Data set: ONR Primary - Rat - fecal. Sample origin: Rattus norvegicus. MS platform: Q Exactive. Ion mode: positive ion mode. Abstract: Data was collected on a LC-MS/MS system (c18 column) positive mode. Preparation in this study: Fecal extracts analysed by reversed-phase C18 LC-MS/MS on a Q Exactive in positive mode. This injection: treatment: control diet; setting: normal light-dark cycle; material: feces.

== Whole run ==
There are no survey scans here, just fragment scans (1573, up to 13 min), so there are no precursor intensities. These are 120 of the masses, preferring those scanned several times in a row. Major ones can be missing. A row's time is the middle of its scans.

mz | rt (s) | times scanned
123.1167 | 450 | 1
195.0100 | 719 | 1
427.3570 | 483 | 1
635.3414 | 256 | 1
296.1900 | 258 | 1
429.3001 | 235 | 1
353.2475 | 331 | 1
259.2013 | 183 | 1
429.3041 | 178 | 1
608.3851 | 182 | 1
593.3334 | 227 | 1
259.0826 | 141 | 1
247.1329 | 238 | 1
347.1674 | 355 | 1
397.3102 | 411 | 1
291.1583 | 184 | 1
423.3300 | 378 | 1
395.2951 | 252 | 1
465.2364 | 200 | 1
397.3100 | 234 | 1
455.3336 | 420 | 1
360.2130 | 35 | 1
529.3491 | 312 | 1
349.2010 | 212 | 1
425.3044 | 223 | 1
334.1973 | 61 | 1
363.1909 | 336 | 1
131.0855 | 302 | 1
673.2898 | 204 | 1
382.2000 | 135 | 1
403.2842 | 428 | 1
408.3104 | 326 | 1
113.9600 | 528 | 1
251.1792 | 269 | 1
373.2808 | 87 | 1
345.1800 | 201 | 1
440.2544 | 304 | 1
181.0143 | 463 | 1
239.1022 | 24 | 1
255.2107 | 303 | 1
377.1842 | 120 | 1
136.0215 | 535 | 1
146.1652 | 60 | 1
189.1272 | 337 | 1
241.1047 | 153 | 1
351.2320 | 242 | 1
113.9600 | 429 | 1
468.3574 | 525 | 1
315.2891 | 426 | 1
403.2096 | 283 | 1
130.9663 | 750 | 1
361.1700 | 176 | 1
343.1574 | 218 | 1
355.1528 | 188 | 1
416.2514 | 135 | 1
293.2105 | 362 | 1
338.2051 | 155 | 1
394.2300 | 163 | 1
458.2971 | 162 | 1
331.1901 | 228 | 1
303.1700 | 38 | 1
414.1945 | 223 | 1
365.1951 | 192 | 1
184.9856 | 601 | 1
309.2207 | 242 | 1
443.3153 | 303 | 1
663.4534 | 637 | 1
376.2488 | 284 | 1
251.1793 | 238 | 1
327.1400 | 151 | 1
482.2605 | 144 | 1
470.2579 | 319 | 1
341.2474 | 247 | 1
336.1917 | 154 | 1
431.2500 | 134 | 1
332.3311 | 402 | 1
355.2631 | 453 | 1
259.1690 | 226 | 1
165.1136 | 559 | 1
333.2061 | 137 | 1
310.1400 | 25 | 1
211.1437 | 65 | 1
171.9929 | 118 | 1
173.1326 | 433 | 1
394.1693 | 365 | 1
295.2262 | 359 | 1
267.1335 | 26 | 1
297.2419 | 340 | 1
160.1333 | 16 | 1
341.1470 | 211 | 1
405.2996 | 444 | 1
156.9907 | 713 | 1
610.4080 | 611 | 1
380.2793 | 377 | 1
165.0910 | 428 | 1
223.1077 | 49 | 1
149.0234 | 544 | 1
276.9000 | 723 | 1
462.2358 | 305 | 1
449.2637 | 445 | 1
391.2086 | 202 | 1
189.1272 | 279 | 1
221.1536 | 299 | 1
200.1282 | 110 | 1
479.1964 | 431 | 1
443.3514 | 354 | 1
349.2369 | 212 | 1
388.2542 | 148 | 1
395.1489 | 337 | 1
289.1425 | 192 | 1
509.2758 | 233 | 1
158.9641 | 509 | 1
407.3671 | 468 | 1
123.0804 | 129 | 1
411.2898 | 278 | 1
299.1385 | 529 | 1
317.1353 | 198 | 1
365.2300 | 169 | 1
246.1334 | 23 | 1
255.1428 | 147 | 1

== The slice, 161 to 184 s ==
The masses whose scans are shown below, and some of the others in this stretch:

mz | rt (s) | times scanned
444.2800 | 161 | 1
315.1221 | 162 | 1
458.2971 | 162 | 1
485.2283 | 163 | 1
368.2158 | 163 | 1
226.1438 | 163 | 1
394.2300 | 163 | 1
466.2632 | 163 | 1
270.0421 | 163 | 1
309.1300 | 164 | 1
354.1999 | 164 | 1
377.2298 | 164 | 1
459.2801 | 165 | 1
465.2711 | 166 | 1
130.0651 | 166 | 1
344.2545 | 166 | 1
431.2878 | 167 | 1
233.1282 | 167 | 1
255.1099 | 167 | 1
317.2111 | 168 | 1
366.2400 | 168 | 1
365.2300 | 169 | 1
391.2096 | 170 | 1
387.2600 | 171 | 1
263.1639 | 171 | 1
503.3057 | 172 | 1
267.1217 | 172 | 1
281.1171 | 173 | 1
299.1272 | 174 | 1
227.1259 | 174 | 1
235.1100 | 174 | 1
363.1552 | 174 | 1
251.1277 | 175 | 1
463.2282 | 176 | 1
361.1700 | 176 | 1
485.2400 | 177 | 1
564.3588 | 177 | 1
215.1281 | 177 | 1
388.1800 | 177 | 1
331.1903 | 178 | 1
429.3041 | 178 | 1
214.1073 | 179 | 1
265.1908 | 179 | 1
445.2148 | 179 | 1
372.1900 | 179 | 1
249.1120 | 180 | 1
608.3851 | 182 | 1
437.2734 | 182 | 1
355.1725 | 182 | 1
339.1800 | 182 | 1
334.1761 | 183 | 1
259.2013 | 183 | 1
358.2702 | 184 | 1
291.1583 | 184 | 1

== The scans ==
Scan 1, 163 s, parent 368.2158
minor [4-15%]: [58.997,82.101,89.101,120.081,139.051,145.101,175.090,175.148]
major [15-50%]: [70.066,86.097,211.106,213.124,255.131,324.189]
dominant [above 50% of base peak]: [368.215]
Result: The ion is C16H31N3NaO5+. Confidence 0.91. Likely class: Polypeptides. This ion alone may not settle the call.
Fragment ions: 70.066 = C4H8N+; 86.097 = C5H12N+; 120.081 = C8H10N+; 139.051 = C6H7N2O2+; 145.101 = C11H13+; 175.148 = C13H19+; 211.106 = C8H16N2NaO3+; 213.124 = C10H17N2O3+; 324.189 = C14H27N3NaO4+ (C2H4O lost); 368.215 = C16H31N3NaO5+ precursor

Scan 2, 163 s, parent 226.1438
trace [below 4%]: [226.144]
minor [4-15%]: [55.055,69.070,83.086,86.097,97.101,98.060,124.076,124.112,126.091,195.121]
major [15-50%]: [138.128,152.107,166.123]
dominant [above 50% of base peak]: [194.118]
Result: Ion C12H20NO3+, likely [M+H]+ of C12H19NO3; structure open. Confidence 0.88.
Fragment ions: 55.055 = C4H7+; 69.070 = C5H9+; 83.086 = C6H11+; 86.097 = C5H12N+; 97.101 = C7H13+; 98.060 = C5H8NO+; 124.076 = C7H10NO+; 124.112 = C8H14N+; 126.091 = C7H12NO+; 138.128 = C9H16N+ (C3H4O3 lost); 152.107 = C9H14NO+ (C3H6O2 lost); 166.123 = C10H16NO+ (C2H4O2 lost); 194.118 = C11H16NO2+ (CH4O lost); 226.144 = C12H20NO3+ precursor

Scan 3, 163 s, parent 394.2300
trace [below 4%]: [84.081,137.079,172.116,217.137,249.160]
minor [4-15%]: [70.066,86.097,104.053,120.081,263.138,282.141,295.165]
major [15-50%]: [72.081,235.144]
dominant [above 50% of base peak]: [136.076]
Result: Low-mass fragments fit 136.076 C8H10NO+, 120.081 C8H10N+, 86.097 C5H12N+, 72.081 C4H10N+, 70.066 C4H8N+. Often a marker: 136.076 (tyrosine immonium); isomers are possible. No formula scored well. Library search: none.

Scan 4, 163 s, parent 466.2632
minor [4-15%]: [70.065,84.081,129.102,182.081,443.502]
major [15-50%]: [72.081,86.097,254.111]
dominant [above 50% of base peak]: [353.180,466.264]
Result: Ion C20H37N5NaO6+, likely [M+Na]+ of C20H37N5O6; structure open. This ion alone may not settle the call. Confidence 0.80.
Fragment ions: 70.065 = C4H8N+; 72.081 = C4H10N+; 84.081 = C5H10N+; 86.097 = C5H12N+; 129.102 = C6H13N2O+; 182.081 = C9H12NO3+; 254.111 = C9H17N3NaO4+; 353.180 = C14H26N4NaO5+; 466.264 = C20H37N5NaO6+ precursor

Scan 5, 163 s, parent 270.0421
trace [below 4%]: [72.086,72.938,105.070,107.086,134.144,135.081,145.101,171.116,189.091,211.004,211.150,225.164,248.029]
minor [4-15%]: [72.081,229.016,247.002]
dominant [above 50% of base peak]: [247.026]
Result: Likely metal adduct ion. Confidence 0.51.

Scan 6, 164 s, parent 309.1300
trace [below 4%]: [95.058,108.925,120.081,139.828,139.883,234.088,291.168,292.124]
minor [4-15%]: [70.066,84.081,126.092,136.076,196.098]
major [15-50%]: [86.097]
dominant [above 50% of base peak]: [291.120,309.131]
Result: Neutral losses: H2O to 291.120. Low-mass fragments fit 86.097 C5H12N+, 84.081 C5H10N+, 70.066 C4H8N+. Often a marker: 86.097 (leucine or isoleucine immonium); isomers are possible. Candidate ion formulas, none certain: C11H21N2O8+, score 0.10. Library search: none.

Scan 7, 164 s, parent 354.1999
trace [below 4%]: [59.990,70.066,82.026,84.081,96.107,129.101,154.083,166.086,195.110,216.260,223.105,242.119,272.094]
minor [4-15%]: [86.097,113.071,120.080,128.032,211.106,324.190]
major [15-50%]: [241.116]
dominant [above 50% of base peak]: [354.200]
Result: Ion C15H29N3NaO5+, likely [M+Na]+ of C15H29N3O5; structure open. Confidence 0.92.
Candidates for C15H29N3O5 [M+Na]+, with the chance of each: Ile-Ser-Ile, CCC(C)C(N)C(=O)NC(CO)C(=O)NC(C(=O)O)C(C)CC 12%; none of these 88%
Fragment ions: 70.066 = C4H8N+; 84.081 = C5H10N+; 86.097 = C5H12N+; 113.071 = C5H9N2O+; 120.080 = C8H10N+; 128.032 = C3H7NNaO3+; 154.083 = C6H13NNaO2+; 211.106 = C8H16N2NaO3+; 241.116 = C9H18N2NaO4+; 324.190 = C14H27N3NaO4+ (CH2O lost); 354.200 = C15H29N3NaO5+ precursor

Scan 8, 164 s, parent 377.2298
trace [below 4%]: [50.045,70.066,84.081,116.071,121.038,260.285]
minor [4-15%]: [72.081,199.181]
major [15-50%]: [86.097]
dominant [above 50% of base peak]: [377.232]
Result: Best ion formula, uncertain: C17H34N3O4S+. The selected precursor is its M+1 isotope peak. Confidence 0.60.

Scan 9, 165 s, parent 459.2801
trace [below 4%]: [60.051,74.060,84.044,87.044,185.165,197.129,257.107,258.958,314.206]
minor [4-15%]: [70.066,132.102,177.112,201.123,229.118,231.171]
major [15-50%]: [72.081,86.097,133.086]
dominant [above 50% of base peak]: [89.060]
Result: Low-mass fragments fit 133.086 C6H13O3+, 89.060 C4H9O2+, 86.097 C5H12N+, 72.081 C4H10N+, 70.066 C4H8N+. Often a marker: 133.086 (polyethylene glycol unit), 89.060 (polyethylene glycol unit), 86.097 (leucine or isoleucine immonium); isomers are possible. No formula scored well. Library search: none.

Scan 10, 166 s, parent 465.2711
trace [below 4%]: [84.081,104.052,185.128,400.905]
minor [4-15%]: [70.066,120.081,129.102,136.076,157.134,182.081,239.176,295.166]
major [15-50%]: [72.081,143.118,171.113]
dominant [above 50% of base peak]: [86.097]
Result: Ion C23H37N4O6+, likely [M+H]+ of C23H36N4O6; structure open. Confidence 0.95. Likely class: Polypeptides.
Fragment ions: 70.066 = C4H8N+; 72.081 = C4H10N+; 86.097 = C5H12N+; 120.081 = C8H10N+; 129.102 = C6H13N2O+; 136.076 = C8H10NO+; 143.118 = C7H15N2O+; 157.134 = C8H17N2O+; 171.113 = C8H15N2O2+; 182.081 = C9H12NO3+; 239.176 = C13H23N2O2+; 295.166 = C15H23N2O4+

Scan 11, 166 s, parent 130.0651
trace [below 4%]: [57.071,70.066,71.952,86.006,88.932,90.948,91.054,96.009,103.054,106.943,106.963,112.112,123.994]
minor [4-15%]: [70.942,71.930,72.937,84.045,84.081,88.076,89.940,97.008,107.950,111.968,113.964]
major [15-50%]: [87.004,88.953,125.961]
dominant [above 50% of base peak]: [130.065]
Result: The ion is C9H8N+. This ion alone may not settle the call. Some main peaks are unassigned, so the spectrum may be mixed.

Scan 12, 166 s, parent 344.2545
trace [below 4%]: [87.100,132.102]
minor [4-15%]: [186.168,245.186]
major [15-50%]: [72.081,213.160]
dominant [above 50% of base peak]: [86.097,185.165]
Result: Ion C17H34N3O4+, likely [M+H]+ of C17H33N3O4; structure open. Confidence 0.99. Likely class: Polypeptides.
Candidates for C17H33N3O4 [M+H]+, with the chance of each: Val-Ile-Ile, CCC(C)C(NC(=O)C(NC(=O)C(N)C(C)C)C(C)CC)C(=O)O 6%; Val-Ile-Leu, CCC(C)C(NC(=O)C(N)C(C)C)C(=O)NC(CC(C)C)C(=O)O 4%; Val-Leu-Ile, CCC(C)C(NC(=O)C(CC(C)C)NC(=O)C(N)C(C)C)C(=O)O 3%; none of these 87%
Fragment ions: 72.081 = C4H10N+; 86.097 = C5H12N+; 185.165 = C10H21N2O+; 213.160 = C11H21N2O2+; 245.186 = C12H25N2O3+ (C5H9NO lost)

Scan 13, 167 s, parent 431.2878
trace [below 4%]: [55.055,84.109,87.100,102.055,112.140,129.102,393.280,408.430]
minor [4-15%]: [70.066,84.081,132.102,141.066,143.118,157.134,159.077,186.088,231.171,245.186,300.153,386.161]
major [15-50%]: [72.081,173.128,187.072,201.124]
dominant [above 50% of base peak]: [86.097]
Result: Ion C20H39N4O6+, likely [M+H]+ of C20H38N4O6; structure open. This scan alone may not settle the call. Confidence 0.83.
Fragment ions: 70.066 = C4H8N+; 72.081 = C4H10N+; 84.081 = C5H10N+; 86.097 = C5H12N+; 132.102 = C6H14NO2+; 141.066 = C6H9N2O2+; 143.118 = C7H15N2O+; 157.134 = C8H17N2O+; 159.077 = C6H11N2O3+; 173.128 = C8H17N2O2+; 186.088 = C7H12N3O3+; 187.072 = C7H11N2O4+; 201.124 = C9H17N2O3+; 231.171 = C11H23N2O3+; 245.186 = C12H25N2O3+

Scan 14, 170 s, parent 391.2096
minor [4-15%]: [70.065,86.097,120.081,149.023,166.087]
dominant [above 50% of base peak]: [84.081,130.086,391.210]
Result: Low-mass fragments fit 166.087 C9H12NO2+, 130.086 C6H12NO2+, 120.081 C8H10N+, 86.097 C5H12N+, 84.081 C5H10N+, 70.065 C4H8N+. Often a marker: 84.081 (lysine or pipecolate immonium); isomers are possible. No formula scored well. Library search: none.

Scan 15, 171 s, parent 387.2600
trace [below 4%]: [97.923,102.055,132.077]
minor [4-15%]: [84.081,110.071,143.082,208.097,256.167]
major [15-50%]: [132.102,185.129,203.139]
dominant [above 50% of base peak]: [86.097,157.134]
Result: Ion C18H35N4O5+, likely [M+H]+ of C18H34N4O5; structure open. Confidence 0.96. Likely class: Polypeptides.
Candidates for C18H34N4O5 [M+H]+, with the chance of each: CCC(C)C(N)C(=O)NC(C)C(=O)NC(C)C(=O)NC(C(=O)O)C(C)CC 5%; CC(C)CC(N)C(=O)NC(C)C(=O)NC(C)C(=O)NC(CC(C)C)C(=O)O (in silico) 4%; CC(C)CC(NC(=O)C(C)NC(=O)C(CC(C)C)NC(=O)C(C)N)C(=O)O 4%; none of these 87%
Fragment ions: 84.081 = C5H10N+; 86.097 = C5H12N+; 110.071 = C5H8N3+; 132.102 = C6H14NO2+; 143.082 = C6H11N2O2+; 157.134 = C8H17N2O+; 185.129 = C9H17N2O2+; 203.139 = C9H19N2O3+; 208.097 = C11H14NO3+

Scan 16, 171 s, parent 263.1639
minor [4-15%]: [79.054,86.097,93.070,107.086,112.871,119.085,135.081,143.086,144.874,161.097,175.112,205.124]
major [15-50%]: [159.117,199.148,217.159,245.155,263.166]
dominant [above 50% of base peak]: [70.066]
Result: Neutral losses: H2O to 245.155, CH2O2 to 217.159, CH2O2 + H2O to 199.148. Low-mass fragments fit 159.117 C12H15+, 143.086 C11H11+, 135.081 C9H11O+, 119.085 C9H11+, 107.086 C8H11+, 93.070 C7H9+, 86.097 C5H12N+, 79.054 C6H7+, 70.066 C4H8N+. Often a marker: 70.066 (proline immonium); isomers are possible. No formula scored well. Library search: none.

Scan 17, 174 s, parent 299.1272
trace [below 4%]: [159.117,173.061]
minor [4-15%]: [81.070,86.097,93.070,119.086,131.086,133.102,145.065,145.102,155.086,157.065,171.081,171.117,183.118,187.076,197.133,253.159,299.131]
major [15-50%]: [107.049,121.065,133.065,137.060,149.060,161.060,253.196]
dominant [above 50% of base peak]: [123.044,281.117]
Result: The ion is C18H19O4+. Confidence 1.00.
Fragment ions: 81.070 = C6H9+; 93.070 = C7H9+; 107.049 = C7H7O+; 119.086 = C9H11+; 121.065 = C8H9O+; 123.044 = C7H7O2+; 131.086 = C10H11+; 133.065 = C9H9O+; 133.102 = C10H13+; 137.060 = C8H9O2+; 145.065 = C10H9O+; 145.102 = C11H13+; 149.060 = C9H9O2+; 155.086 = C12H11+; 157.065 = C11H9O+; 161.060 = C10H9O2+; 171.081 = C12H11O+; 171.117 = C13H15+; 183.118 = C14H15+; 187.076 = C12H11O2+; 197.133 = C15H17+; 281.117 = C18H17O3+ (H2O lost); 299.131 = C18H19O4+ precursor

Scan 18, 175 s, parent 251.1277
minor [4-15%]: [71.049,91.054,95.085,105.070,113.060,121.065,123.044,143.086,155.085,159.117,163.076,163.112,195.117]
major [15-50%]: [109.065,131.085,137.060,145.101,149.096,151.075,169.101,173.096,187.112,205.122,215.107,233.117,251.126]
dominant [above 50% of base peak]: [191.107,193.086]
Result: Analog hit: artemisinin | CC1CCC2C(C)C(=O)OC3OC4(C)CCC1C32OO4 | [M+H-H2O]+ | delta -14.0157 | -CH2. Ion formula C14H19O4+. The scaffold is a hypothesis.
Fragment ions: 71.049 = C4H7O+; 91.054 = C7H7+; 95.085 = C7H11+; 105.070 = C8H9+; 109.065 = C7H9O+; 121.065 = C8H9O+; 131.085 = C10H11+; 137.060 = C8H9O2+; 143.086 = C11H11+; 145.101 = C11H13+; 149.096 = C10H13O+; 151.075 = C9H11O2+; 159.117 = C12H15+ (C2H4O4 lost); 163.076 = C10H11O2+ (C4H8O2 lost); 163.112 = C11H15O+ (C3H4O3 lost); 169.101 = C13H13+; 173.096 = C12H13O+ (C2H6O3 lost); 187.112 = C13H15O+ (CH2O2 + H2O lost); 191.107 = C12H15O2+ (C2H4O2 lost); 193.086 = C11H13O3+ (C3H6O lost); 205.122 = C13H17O2+ (CH2O2 lost); 215.107 = C14H15O2+ (2 H2O lost); 233.117 = C14H17O3+ (H2O lost); 251.126 = C14H19O4+ precursor

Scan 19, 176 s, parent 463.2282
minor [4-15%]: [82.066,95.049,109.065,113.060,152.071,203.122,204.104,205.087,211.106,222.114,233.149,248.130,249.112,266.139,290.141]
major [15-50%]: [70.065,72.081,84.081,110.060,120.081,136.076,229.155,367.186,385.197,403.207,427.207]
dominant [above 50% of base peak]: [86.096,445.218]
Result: Best ion formula, uncertain: C20H35N2O10+. Confidence 0.55.
Fragment ions: 70.065 = C4H8N+; 72.081 = C4H10N+; 82.066 = C5H8N+; 84.081 = C5H10N+; 86.096 = C5H12N+; 95.049 = C6H7O+; 109.065 = C7H9O+; 110.060 = C6H8NO+; 113.060 = C6H9O2+; 120.081 = C8H10N+; 136.076 = C8H10NO+; 152.071 = C8H10NO2+; 205.087 = C12H13O3+; 222.114 = C12H16NO3+; 229.155 = C11H21N2O3+; 233.149 = C10H21N2O4+; 249.112 = C14H17O4+; 266.139 = C14H20NO4+; 367.186 = C18H27N2O6+; 385.197 = C18H29N2O7+ (C2H6O3 lost); 403.207 = C18H31N2O8+ (C2H4O2 lost); 427.207 = C20H31N2O8+ (2 H2O lost); 445.218 = C20H33N2O9+ (H2O lost)

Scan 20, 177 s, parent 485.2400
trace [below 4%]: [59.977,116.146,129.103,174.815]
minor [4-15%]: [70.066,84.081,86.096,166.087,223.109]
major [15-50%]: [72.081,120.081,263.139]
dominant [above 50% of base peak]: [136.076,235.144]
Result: The ion is C25H33N4O6+. Confidence 0.98. Likely class: Polypeptides.
Fragment ions: 70.066 = C4H8N+; 72.081 = C4H10N+; 84.081 = C5H10N+; 86.096 = C5H12N+; 120.081 = C8H10N+; 136.076 = C8H10NO+; 166.087 = C9H12NO2+; 223.109 = C11H15N2O3+; 235.144 = C13H19N2O2+; 263.139 = C14H19N2O3+

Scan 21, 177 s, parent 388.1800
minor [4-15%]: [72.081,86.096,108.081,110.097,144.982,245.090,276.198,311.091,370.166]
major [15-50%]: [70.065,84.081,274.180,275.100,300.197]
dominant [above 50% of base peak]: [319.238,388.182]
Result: Low-mass fragments fit 110.097 C7H12N+, 108.081 C7H10N+, 86.096 C5H12N+, 84.081 C5H10N+, 72.081 C4H10N+, 70.065 C4H8N+. Often a marker: 84.081 (lysine or pipecolate immonium), 70.065 (proline immonium); isomers are possible. No formula scored well. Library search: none.

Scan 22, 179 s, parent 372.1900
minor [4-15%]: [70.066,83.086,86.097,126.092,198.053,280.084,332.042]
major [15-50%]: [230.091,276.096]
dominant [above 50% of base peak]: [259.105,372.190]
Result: Best ion formula, uncertain: C18H27N3NaO4+. This ion alone may not settle the call. Confidence 0.61.
Fragment ions: 70.066 = C4H8N+; 83.086 = C6H11+; 86.097 = C5H12N+; 126.092 = C7H12NO+; 198.053 = C10H9NNaO2+; 230.091 = C10H13N3NaO2+; 259.105 = C12H16N2NaO3+; 276.096 = C11H15N3NaO4+ (C7H12 lost); 372.190 = C18H27N3NaO4+ precursor

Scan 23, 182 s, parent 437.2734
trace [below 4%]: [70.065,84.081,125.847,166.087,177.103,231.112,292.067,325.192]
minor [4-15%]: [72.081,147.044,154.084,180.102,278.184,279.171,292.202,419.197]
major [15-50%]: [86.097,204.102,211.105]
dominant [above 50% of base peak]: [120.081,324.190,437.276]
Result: Ion C20H38N4NaO5+, likely [M+Na]+ of C20H38N4O5; structure open. This ion alone may not settle the call. Confidence 0.86.
Fragment ions: 70.065 = C4H8N+; 72.081 = C4H10N+; 84.081 = C5H10N+; 86.097 = C5H12N+; 120.081 = C8H10N+; 147.044 = C9H7O2+; 154.084 = C6H13NNaO2+; 166.087 = C9H12NO2+; 177.103 = C10H13N2O+; 180.102 = C10H14NO2+; 204.102 = C12H14NO2+; 211.105 = C8H16N2NaO3+; 278.184 = C13H25N3NaO2+; 279.171 = C15H23N2O3+; 292.202 = C16H26N3O2+; 324.190 = C14H27N3NaO4+; 437.276 = C20H38N4NaO5+ precursor

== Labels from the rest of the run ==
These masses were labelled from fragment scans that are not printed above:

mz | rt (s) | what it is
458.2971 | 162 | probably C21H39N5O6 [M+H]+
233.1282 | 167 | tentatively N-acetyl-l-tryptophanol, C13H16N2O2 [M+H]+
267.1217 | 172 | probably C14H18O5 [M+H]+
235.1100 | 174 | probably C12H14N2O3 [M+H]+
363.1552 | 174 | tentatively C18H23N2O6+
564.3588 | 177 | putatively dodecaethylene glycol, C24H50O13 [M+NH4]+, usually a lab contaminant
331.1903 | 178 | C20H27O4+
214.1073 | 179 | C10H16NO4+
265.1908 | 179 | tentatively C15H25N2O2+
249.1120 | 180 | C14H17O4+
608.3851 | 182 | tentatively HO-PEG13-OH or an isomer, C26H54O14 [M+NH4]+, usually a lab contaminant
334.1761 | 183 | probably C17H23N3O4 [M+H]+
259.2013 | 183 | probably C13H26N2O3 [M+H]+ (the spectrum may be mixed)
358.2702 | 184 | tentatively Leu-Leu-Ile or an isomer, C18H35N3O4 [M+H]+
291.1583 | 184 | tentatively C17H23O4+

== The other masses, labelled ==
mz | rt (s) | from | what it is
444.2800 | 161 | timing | probably [M+H]+ of the molecule that gives 466.2632 (C20H37N5O6)
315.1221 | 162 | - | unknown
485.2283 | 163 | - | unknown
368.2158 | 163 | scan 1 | probably C16H31N3NaO5+
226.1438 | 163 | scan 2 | probably C12H19NO3 [M+H]+
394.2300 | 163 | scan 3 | unknown
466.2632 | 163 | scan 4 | probably C20H37N5O6 [M+Na]+
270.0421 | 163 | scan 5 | probably a metal adduct ion
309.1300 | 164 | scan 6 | unknown
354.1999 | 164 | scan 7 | probably C15H29N3O5 [M+Na]+
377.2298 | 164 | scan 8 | perhaps an isotope peak of C17H34N3O4S+
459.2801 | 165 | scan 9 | unknown
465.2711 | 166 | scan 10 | probably C23H36N4O6 [M+H]+
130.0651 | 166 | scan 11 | probably C9H8N+ (the spectrum may be mixed)
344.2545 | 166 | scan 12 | probably C17H33N3O4 [M+H]+
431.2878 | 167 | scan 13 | probably C20H38N4O6 [M+H]+
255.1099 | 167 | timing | probably [M+Na]+ of the molecule that gives 233.1282 (tentatively N-acetyl-l-tryptophanol)
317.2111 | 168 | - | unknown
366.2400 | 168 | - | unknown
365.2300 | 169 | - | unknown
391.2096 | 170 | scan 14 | unknown
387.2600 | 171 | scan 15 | probably C18H34N4O5 [M+H]+
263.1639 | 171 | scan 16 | unknown
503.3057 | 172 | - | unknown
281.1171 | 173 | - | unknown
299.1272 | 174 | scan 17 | C18H19O4+
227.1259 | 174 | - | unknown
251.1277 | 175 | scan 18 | C14H19O4+
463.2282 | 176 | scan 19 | tentatively C20H35N2O10+
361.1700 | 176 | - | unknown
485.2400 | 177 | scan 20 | C25H33N4O6+
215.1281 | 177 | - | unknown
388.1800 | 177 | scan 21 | unknown
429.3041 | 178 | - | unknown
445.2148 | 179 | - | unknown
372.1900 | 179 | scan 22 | tentatively C18H27N3NaO4+
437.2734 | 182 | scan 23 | probably C20H38N4O5 [M+Na]+
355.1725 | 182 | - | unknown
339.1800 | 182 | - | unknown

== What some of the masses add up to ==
- At 163 s, 2 masses probably come from one molecule, C20H37N5O6: 466.2632 [M+Na]+ and 444.2800 [M+H]+.
- At 167 s, 2 masses probably come from one molecule, tentatively N-acetyl-l-tryptophanol (C13H16N2O2): 233.1282 [M+H]+ and 255.1099 [M+Na]+.